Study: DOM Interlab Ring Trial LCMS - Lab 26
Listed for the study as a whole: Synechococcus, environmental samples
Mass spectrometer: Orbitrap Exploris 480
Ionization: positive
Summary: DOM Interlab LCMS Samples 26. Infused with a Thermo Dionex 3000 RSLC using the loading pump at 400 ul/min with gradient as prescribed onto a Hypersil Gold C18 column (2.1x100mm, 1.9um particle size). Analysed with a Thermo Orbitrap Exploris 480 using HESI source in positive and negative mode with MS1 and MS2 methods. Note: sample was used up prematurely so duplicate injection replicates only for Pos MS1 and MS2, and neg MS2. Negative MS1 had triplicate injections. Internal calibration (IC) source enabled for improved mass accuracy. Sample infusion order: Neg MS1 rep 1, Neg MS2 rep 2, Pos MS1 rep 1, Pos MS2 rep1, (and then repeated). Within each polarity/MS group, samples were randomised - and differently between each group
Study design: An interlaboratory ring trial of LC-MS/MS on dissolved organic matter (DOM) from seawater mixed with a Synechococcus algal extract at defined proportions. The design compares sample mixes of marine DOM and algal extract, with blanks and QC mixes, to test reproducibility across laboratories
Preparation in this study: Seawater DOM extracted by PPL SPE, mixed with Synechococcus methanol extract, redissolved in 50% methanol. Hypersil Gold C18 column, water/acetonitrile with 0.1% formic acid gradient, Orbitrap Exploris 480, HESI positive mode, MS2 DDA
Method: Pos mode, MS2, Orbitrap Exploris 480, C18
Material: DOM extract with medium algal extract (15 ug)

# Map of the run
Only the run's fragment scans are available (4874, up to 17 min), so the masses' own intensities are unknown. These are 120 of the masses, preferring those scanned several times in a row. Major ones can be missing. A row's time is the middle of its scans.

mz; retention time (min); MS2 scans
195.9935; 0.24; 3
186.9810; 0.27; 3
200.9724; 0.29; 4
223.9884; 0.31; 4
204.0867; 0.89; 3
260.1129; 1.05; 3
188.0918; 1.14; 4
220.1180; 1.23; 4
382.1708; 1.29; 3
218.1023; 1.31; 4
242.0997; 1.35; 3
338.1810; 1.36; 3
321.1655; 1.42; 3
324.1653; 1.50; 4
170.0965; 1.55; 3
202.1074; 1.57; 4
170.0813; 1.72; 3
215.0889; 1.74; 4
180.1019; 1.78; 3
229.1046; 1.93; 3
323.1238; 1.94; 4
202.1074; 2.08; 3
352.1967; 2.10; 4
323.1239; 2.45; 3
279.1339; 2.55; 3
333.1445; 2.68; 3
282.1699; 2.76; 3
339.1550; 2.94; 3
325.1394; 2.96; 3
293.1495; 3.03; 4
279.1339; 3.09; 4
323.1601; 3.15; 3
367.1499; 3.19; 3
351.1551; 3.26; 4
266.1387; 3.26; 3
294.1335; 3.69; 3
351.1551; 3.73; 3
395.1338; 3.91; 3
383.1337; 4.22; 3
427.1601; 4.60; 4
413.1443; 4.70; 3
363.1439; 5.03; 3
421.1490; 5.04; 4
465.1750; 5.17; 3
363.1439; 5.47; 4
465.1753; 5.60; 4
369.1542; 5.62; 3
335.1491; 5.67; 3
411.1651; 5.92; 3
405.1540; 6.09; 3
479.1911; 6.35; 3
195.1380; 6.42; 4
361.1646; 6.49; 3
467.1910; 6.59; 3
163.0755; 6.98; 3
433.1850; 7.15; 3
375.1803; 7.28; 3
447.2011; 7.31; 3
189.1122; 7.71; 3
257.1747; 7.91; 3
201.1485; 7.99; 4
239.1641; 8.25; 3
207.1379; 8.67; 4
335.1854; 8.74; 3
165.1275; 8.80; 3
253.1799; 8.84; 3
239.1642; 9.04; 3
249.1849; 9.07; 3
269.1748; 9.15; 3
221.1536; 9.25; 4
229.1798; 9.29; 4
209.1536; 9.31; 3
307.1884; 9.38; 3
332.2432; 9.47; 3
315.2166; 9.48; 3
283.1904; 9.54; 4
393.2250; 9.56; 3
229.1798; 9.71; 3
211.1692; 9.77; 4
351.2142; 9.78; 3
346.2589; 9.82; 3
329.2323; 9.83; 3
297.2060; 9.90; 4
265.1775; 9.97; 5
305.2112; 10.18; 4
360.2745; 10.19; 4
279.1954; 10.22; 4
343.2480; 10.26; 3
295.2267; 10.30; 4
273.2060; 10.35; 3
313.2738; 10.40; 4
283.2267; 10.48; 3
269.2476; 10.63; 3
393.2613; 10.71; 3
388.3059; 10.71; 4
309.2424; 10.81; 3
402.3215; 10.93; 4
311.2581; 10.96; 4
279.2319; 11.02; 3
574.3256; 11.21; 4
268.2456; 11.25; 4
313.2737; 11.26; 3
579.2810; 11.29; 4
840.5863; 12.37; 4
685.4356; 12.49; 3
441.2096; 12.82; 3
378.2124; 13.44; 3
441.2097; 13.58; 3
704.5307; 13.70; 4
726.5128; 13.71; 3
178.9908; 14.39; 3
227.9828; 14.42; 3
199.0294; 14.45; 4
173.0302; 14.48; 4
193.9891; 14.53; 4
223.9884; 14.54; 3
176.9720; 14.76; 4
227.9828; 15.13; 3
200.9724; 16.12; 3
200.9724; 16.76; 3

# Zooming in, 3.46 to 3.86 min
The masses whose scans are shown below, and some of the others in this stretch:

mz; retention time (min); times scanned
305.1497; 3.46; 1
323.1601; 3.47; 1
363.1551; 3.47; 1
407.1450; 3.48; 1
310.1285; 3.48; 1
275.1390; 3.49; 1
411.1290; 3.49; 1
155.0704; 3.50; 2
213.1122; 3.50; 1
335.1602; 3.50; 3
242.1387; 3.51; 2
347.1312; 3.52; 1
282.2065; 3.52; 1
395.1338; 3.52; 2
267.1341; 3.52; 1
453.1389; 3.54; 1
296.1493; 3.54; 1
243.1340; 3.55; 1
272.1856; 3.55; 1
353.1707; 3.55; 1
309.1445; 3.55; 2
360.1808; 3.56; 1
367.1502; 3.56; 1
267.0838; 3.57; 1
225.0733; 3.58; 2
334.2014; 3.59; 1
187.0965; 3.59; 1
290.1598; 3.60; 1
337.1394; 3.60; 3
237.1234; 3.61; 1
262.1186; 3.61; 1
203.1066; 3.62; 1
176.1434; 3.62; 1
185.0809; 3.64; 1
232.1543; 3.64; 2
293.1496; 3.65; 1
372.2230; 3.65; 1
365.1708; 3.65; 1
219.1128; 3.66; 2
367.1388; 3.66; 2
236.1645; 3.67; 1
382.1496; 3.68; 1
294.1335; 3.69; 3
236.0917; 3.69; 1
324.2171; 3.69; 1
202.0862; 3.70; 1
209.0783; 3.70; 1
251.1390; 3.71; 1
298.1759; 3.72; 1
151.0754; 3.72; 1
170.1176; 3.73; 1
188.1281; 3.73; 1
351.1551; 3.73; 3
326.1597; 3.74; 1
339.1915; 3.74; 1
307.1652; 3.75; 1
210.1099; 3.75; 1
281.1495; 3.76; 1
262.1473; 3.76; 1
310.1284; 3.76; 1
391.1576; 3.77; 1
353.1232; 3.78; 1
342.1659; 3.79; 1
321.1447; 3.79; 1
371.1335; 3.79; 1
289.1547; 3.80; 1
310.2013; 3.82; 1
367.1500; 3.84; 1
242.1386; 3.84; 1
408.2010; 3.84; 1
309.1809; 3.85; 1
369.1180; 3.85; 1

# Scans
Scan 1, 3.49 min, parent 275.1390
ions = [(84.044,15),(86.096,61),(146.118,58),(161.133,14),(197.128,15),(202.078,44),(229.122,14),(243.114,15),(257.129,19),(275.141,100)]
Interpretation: Neutral losses: H2O to 257.129, CH4O to 243.114. Low-mass fragments fit 161.133 C12H17+, 86.096 C5H12N+, 84.044 C4H6NO+. Often a marker: 86.096 (leucine or isoleucine immonium), 84.044 (glutamate or glutamine fragment); isomers are possible. Formula: undetermined. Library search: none.

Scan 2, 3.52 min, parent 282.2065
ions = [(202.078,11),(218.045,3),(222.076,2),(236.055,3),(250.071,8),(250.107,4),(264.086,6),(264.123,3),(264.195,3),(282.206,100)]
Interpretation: Tentative composition C16H28NO3+.

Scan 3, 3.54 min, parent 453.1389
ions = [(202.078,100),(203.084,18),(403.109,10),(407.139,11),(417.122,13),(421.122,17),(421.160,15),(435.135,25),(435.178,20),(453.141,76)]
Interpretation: Formula: undetermined. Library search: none.

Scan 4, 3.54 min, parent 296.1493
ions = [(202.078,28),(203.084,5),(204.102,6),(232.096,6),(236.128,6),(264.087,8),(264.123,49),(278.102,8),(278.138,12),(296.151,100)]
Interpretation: Ion C15H22NO5+, likely [M+H]+ of C15H21NO5; structure open.
Assigned peaks: 204.102: C12H14NO2+ | 232.096: C13H14NO3+ | 236.128: C13H18NO3+ | 264.123: C14H18NO4+ | 278.138: C15H20NO4+ | 296.151: C15H22NO5+ (precursor)

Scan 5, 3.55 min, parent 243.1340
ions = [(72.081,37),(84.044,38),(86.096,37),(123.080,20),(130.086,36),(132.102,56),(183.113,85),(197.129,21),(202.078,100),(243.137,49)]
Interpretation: Ion C11H19N2O4+, likely [M+H]+ of C11H18N2O4; structure open.
Assigned peaks: 72.081: C4H10N+ | 84.044: C4H6NO+ | 86.096: C5H12N+ | 123.080: C8H11O+ | 130.086: C6H12NO2+ | 132.102: C6H14NO2+ | 183.113: C9H15N2O2+ | 197.129: C10H17N2O2+ | 243.137: C11H19N2O4+ (precursor)

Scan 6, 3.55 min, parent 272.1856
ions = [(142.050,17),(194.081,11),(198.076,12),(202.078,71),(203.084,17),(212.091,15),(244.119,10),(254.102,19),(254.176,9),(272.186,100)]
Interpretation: Neutral losses: H2O to 254.176. Low-mass fragments fit 142.050 C6H8NO3+. Formula: undetermined. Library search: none.

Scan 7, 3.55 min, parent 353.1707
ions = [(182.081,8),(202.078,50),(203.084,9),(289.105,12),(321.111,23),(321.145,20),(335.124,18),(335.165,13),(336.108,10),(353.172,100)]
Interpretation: Likely calcium adduct ion: CaC11H29N4O6+.

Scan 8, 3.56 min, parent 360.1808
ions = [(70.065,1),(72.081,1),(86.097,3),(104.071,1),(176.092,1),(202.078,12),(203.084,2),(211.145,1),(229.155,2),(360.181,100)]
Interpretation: Low-mass fragments fit 104.071 C4H10NO2+, 86.097 C5H12N+, 72.081 C4H10N+, 70.065 C4H8N+. Often a marker: 86.097 (leucine or isoleucine immonium); isomers are possible. Formula: undetermined. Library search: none.

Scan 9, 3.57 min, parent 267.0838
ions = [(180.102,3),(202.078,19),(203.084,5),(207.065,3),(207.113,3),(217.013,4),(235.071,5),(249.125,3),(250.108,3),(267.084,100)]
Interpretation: Likely calcium adduct ion: CaC11H19N2OS+.

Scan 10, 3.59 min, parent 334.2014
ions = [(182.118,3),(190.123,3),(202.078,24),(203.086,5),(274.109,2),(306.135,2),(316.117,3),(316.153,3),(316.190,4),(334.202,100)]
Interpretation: Tentative composition C19H28NO4+.
Assigned peaks: 182.118: C10H16NO2+ | 190.123: C12H16NO+ | 316.190: C19H26NO3+ | 334.202: C19H28NO4+ (precursor)
Ranked candidates for C19H27NO4 [M+H]+: Drotebanol, COc1ccc2c(c1OC)C13CCN(C)C(C2)C1(O)CCC(O)C3 (50%) | not listed (50%)

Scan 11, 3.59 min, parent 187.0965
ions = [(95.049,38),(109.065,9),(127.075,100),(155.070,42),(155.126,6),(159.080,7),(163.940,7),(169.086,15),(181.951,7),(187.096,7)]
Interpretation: Ion C9H15O4+, likely [M+H]+ of C9H14O4; structure open.
Assigned peaks: 95.049: C6H7O+ | 109.065: C7H9O+ | 127.075: C7H11O2+ | 155.070: C8H11O3+ | 169.086: C9H13O3+ | 187.096: C9H15O4+ (precursor)

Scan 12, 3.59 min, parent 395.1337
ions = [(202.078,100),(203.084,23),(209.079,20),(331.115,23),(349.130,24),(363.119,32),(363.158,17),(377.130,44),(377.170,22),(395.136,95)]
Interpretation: Ion C19H23O9+, likely [M+H]+ of C19H22O9; structure open.

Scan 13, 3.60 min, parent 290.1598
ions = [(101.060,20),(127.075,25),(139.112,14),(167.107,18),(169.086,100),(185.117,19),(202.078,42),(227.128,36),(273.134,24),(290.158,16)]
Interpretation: Ion C13H24NO6+, likely [M+NH4]+ of C13H20O6; structure open.
Assigned peaks: 101.060: C5H9O2+ | 127.075: C7H11O2+ | 139.112: C9H15O+ | 167.107: C10H15O2+ | 169.086: C9H13O3+ | 185.117: C10H17O3+ | 227.128: C12H19O4+ | 273.134: C13H21O6+ | 290.158: C13H24NO6+ (precursor)
Ranked candidates for C13H20O6 [M+NH4]+: 6,8-dioxotridecanedioic acid, O=C(O)CCCCC(=O)CC(=O)CCCCC(=O)O (5%) | CCC1CC(=O)OC(C)CC(=O)OC(C)CC(=O)O1 (3%) | CC(C)(CC(=O)CC(=O)CC(C)(C)C(=O)O)C(=O)O (in silico) (3%) | not listed (89%)

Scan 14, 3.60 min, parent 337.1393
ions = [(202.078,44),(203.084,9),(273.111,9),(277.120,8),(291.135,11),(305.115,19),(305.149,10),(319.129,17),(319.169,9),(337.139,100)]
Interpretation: Tentative composition C16H21N2O6+.

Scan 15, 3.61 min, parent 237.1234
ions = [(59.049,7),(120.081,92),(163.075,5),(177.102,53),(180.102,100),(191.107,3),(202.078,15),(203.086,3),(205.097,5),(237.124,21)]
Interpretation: [M+H]+ of C12H16N2O3; probably methyl (2S)-2-[(2-aminoacetyl)amino]-3-phenylpropanoate, COC(=O)C(Cc1ccccc1)NC(=O)CN or a near isomer. Likely class: Carboxylic acids and derivatives.
Assigned peaks: 59.049: C3H7O+ | 120.081: C8H10N+ | 163.075: C10H11O2+ | 177.102: C10H13N2O+ | 180.102: C10H14NO2+ | 205.097: C11H13N2O2+ | 237.124: C12H17N2O3+ (precursor)

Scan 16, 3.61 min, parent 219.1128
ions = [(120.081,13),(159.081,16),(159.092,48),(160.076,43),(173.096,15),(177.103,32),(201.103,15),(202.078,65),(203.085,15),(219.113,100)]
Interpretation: Ion C12H15N2O2+, likely [M+H]+ of C12H14N2O2; structure open.
Assigned peaks: 120.081: C8H10N+ | 159.081: C11H11O+ | 159.092: C10H11N2+ | 160.076: C10H10NO+ | 177.103: C10H13N2O+ | 201.103: C12H13N2O+ | 219.113: C12H15N2O2+ (precursor)

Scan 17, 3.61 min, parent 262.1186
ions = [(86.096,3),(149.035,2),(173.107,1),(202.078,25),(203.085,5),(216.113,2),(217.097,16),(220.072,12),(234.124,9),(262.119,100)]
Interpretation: Ion formula C13H16N3O3+; adduct and structure open.
Assigned peaks: 86.096: C5H12N+ | 149.035: C7H5N2O2+ | 173.107: C11H13N2+ | 216.113: C12H14N3O+ | 217.097: C12H13N2O2+ | 220.072: C10H10N3O3+ | 234.124: C12H16N3O2+ | 262.119: C13H16N3O3+ (precursor)

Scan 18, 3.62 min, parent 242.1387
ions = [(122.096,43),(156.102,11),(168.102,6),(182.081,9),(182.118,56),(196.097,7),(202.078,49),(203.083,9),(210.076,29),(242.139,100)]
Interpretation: Ion C12H20NO4+, likely [M+H]+ of C12H19NO4; structure open.
Assigned peaks: 122.096: C8H12N+ | 156.102: C8H14NO2+ | 168.102: C9H14NO2+ | 182.081: C9H12NO3+ | 182.118: C10H16NO2+ | 196.097: C10H14NO3+ | 242.139: C12H20NO4+ (precursor)

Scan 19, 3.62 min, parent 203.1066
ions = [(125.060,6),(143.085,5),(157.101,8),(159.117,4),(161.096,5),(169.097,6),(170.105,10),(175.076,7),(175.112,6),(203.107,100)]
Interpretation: Neutral losses: CO to 175.112, C2H4 to 175.076, CH2O2 to 157.101, C6H6 to 125.060. Low-mass fragments fit 159.117 C12H15+, 157.101 C12H13+, 143.085 C11H11+, 125.060 C7H9O2+. Formula: undetermined. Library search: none.

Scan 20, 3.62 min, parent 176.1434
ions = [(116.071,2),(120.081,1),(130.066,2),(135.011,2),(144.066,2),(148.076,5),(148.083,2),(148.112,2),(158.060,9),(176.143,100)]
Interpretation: Neutral losses: C2H4 to 148.112, C4H8 to 120.081. Low-mass fragments fit 148.112 C10H14N+, 120.081 C8H10N+. Often a marker: 120.081 (phenylalanine immonium); isomers are possible. Formula: undetermined. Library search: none.

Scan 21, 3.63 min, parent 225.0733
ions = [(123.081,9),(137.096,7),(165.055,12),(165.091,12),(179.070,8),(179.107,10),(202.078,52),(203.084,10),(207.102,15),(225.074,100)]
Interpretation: Tentative composition C9H14NaO5+. This spectrum alone may not be enough to confirm it.

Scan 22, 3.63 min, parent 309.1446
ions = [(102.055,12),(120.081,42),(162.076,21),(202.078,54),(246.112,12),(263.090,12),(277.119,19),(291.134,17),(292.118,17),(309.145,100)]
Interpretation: Ion C15H21N2O5+, likely [M+H]+ of C15H20N2O5; structure open. Likely class: Carboxylic acids and derivatives.
Assigned peaks: 102.055: C4H8NO2+ | 120.081: C8H10N+ | 162.076: C6H12NO4+ | 246.112: C14H16NO3+ | 277.119: C14H17N2O4+ | 291.134: C15H19N2O4+ | 292.118: C15H18NO5+ | 309.145: C15H21N2O5+ (precursor)

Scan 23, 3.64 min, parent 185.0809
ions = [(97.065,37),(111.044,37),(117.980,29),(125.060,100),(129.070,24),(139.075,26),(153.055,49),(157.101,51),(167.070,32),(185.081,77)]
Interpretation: Ion C9H13O4+, likely [M+H]+ of C9H12O4; structure open.
Assigned peaks: 97.065: C6H9O+ | 111.044: C6H7O2+ | 125.060: C7H9O2+ | 139.075: C8H11O2+ | 153.055: C8H9O3+ | 167.070: C9H11O3+ | 185.081: C9H13O4+ (precursor)
Ranked candidates for C9H12O4 [M+H]+: methyl 3-(2-methyl-5-oxo-2H-furan-4-yl)propanoate, COC(=O)CCC1=CC(C)OC1=O (7%) | Buergerinin G, CC12CC3OC(=O)CC3(CCO1)O2 (6%) | methyl 2-[(1R,2R)-2-formyl-4-oxocyclopentyl]acetate, COC(=O)CC1CC(=O)CC1C=O (4%) | not listed (83%)

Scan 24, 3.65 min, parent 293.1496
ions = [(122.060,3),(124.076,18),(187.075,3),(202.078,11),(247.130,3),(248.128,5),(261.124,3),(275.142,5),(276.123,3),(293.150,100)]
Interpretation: Ion C15H21N2O4+, likely [M+H]+ of C15H20N2O4; structure open. A better scan would help confirm this.
Assigned peaks: 122.060: C7H8NO+ | 124.076: C7H10NO+ | 187.075: C12H11O2+ | 248.128: C14H18NO3+ | 276.123: C15H18NO4+ | 293.150: C15H21N2O4+ (precursor)

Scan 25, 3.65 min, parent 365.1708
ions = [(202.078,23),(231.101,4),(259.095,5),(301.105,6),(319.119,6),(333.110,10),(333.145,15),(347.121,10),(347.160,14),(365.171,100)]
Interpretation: Tentative composition C18H25N2O6+. This ion alone may not settle the call.
Assigned peaks: 231.101: C14H15O3+ | 333.145: C17H21N2O5+ | 347.160: C18H23N2O5+ | 365.171: C18H25N2O6+ (precursor)

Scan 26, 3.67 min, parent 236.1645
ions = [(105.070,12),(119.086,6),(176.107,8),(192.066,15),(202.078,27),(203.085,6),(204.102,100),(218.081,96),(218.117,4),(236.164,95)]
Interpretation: Tentative composition C14H22NO2+. This spectrum alone may not be enough to confirm it.

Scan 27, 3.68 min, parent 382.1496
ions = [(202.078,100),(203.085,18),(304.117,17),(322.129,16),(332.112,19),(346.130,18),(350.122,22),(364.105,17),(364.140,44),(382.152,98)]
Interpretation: Neutral losses: CH4O to 350.122, C2H4O2 to 322.129. Formula: undetermined. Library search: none.

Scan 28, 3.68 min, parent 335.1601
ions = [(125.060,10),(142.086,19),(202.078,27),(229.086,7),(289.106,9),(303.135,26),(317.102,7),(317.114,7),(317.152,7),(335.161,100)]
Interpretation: Tentative composition C17H23N2O5+. This ion alone may not settle the call.
Assigned peaks: 125.060: C7H9O2+ | 142.086: C7H12NO2+ | 229.086: C14H13O3+ | 303.135: C16H19N2O4+ | 335.161: C17H23N2O5+ (precursor)

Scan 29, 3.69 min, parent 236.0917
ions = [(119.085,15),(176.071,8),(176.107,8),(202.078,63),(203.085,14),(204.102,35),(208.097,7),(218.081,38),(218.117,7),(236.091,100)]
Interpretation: Tentative composition C12H14NO4+.

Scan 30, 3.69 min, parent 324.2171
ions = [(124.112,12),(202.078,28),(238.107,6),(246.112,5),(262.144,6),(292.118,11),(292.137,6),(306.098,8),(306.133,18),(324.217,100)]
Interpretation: Tentative composition C18H30NO4+. This spectrum alone may not be enough to confirm it.

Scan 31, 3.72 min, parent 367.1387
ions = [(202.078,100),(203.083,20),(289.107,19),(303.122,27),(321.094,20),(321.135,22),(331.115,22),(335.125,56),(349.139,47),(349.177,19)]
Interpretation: Ion C18H23O8+, likely [M+H]+ of C18H22O8; structure open. A better scan would help confirm this.
Assigned peaks: 289.107: C16H17O5+ | 303.122: C17H19O5+

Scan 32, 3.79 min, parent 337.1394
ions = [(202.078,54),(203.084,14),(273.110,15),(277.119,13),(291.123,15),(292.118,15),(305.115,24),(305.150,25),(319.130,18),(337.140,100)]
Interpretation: Tentative composition C16H21N2O6+.

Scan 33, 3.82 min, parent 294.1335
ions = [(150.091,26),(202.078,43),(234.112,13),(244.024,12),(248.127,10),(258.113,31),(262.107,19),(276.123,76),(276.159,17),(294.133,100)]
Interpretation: Ion C15H20NO5+, likely [M+H]+ of C15H19NO5; structure open.
Assigned peaks: 150.091: C9H12NO+ | 234.112: C13H16NO3+ | 248.127: C14H18NO3+ | 258.113: C15H16NO3+ | 262.107: C14H16NO4+ | 276.123: C15H18NO4+ | 294.133: C15H20NO5+ (precursor)

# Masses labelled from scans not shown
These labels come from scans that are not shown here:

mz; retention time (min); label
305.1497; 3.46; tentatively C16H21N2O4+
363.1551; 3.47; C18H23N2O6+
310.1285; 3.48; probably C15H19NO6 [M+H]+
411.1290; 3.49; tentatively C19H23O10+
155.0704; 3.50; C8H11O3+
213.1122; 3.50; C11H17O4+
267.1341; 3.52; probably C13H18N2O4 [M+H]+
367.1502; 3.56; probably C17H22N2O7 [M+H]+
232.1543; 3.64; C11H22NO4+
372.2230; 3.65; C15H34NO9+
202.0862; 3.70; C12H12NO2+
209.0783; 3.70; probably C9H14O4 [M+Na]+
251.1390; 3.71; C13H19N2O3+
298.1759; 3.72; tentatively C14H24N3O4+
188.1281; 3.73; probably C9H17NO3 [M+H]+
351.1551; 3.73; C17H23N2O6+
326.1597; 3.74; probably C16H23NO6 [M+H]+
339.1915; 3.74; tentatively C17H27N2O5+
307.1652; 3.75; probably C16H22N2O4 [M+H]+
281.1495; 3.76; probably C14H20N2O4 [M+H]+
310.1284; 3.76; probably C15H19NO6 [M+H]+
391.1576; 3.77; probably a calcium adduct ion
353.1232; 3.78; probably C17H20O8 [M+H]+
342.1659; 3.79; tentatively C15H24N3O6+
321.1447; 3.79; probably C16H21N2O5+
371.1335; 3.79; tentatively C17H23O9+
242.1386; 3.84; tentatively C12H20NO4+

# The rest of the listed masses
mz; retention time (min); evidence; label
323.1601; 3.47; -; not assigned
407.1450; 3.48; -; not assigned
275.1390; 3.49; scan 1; not assigned
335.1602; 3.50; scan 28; tentatively C17H23N2O5+
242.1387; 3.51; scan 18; probably C12H19NO4 [M+H]+
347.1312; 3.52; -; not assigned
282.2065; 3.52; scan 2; tentatively C16H28NO3+
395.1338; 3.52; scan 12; probably C19H22O9 [M+H]+
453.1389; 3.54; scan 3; not assigned
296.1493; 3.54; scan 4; probably C15H21NO5 [M+H]+
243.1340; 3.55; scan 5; probably C11H18N2O4 [M+H]+
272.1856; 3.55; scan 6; not assigned
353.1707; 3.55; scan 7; probably a calcium adduct ion
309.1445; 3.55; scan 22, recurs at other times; probably C15H20N2O5 [M+H]+ (perhaps background, or a peak's tail)
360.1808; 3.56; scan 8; not assigned
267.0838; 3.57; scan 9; probably a calcium adduct ion
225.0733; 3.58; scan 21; tentatively C9H14NaO5+
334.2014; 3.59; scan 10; tentatively C19H28NO4+
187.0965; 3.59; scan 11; probably C9H14O4 [M+H]+
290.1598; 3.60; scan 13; probably C13H20O6 [M+NH4]+
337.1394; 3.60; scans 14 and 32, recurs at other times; tentatively C16H21N2O6+ (perhaps background, or a peak's tail)
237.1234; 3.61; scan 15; likely methyl (2S)-2-[(2-aminoacetyl)amino]-3-phenylpropanoate or an isomer, C12H16N2O3 [M+H]+
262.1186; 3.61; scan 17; C13H16N3O3+
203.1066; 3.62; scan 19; not assigned
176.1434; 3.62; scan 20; not assigned
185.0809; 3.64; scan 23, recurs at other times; probably C9H12O4 [M+H]+ (perhaps background, or a peak's tail)
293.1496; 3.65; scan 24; probably C15H20N2O4 [M+H]+
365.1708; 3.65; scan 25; tentatively C18H25N2O6+
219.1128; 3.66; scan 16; probably C12H14N2O2 [M+H]+
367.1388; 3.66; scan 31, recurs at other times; probably C18H22O8 [M+H]+ (perhaps background, or a peak's tail)
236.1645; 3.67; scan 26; tentatively C14H22NO2+
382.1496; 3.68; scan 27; not assigned
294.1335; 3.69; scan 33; probably C15H19NO5 [M+H]+
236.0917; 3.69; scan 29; tentatively C12H14NO4+
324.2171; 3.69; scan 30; tentatively C18H30NO4+
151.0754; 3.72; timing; probably [M+H-2H2O]+ of the molecule that gives 209.0783 (C9H14O4)
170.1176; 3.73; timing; probably [M+H-H2O]+ of the molecule that gives 188.1281 (C9H17NO3)
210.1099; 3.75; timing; probably [M+Na]+ of the molecule that gives 188.1281 (C9H17NO3)
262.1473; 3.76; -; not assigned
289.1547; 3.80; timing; probably [M+H-H2O]+ of the molecule that gives 307.1652 (C16H22N2O4)
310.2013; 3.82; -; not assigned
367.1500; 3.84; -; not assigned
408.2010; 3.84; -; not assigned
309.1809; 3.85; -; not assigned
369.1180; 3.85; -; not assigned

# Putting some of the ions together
- At 3.70 min, 2 masses probably come from one molecule, C9H14O4: 209.0783 [M+Na]+ and 151.0754 [M+H-2H2O]+.
- At 3.73 min, 3 masses probably come from one molecule, C9H17NO3: 188.1281 [M+H]+, 210.1099 [M+Na]+ and 170.1176 [M+H-H2O]+.
- At 3.75 min, 2 masses probably come from one molecule, C16H22N2O4: 307.1652 [M+H]+ and 289.1547 [M+H-H2O]+.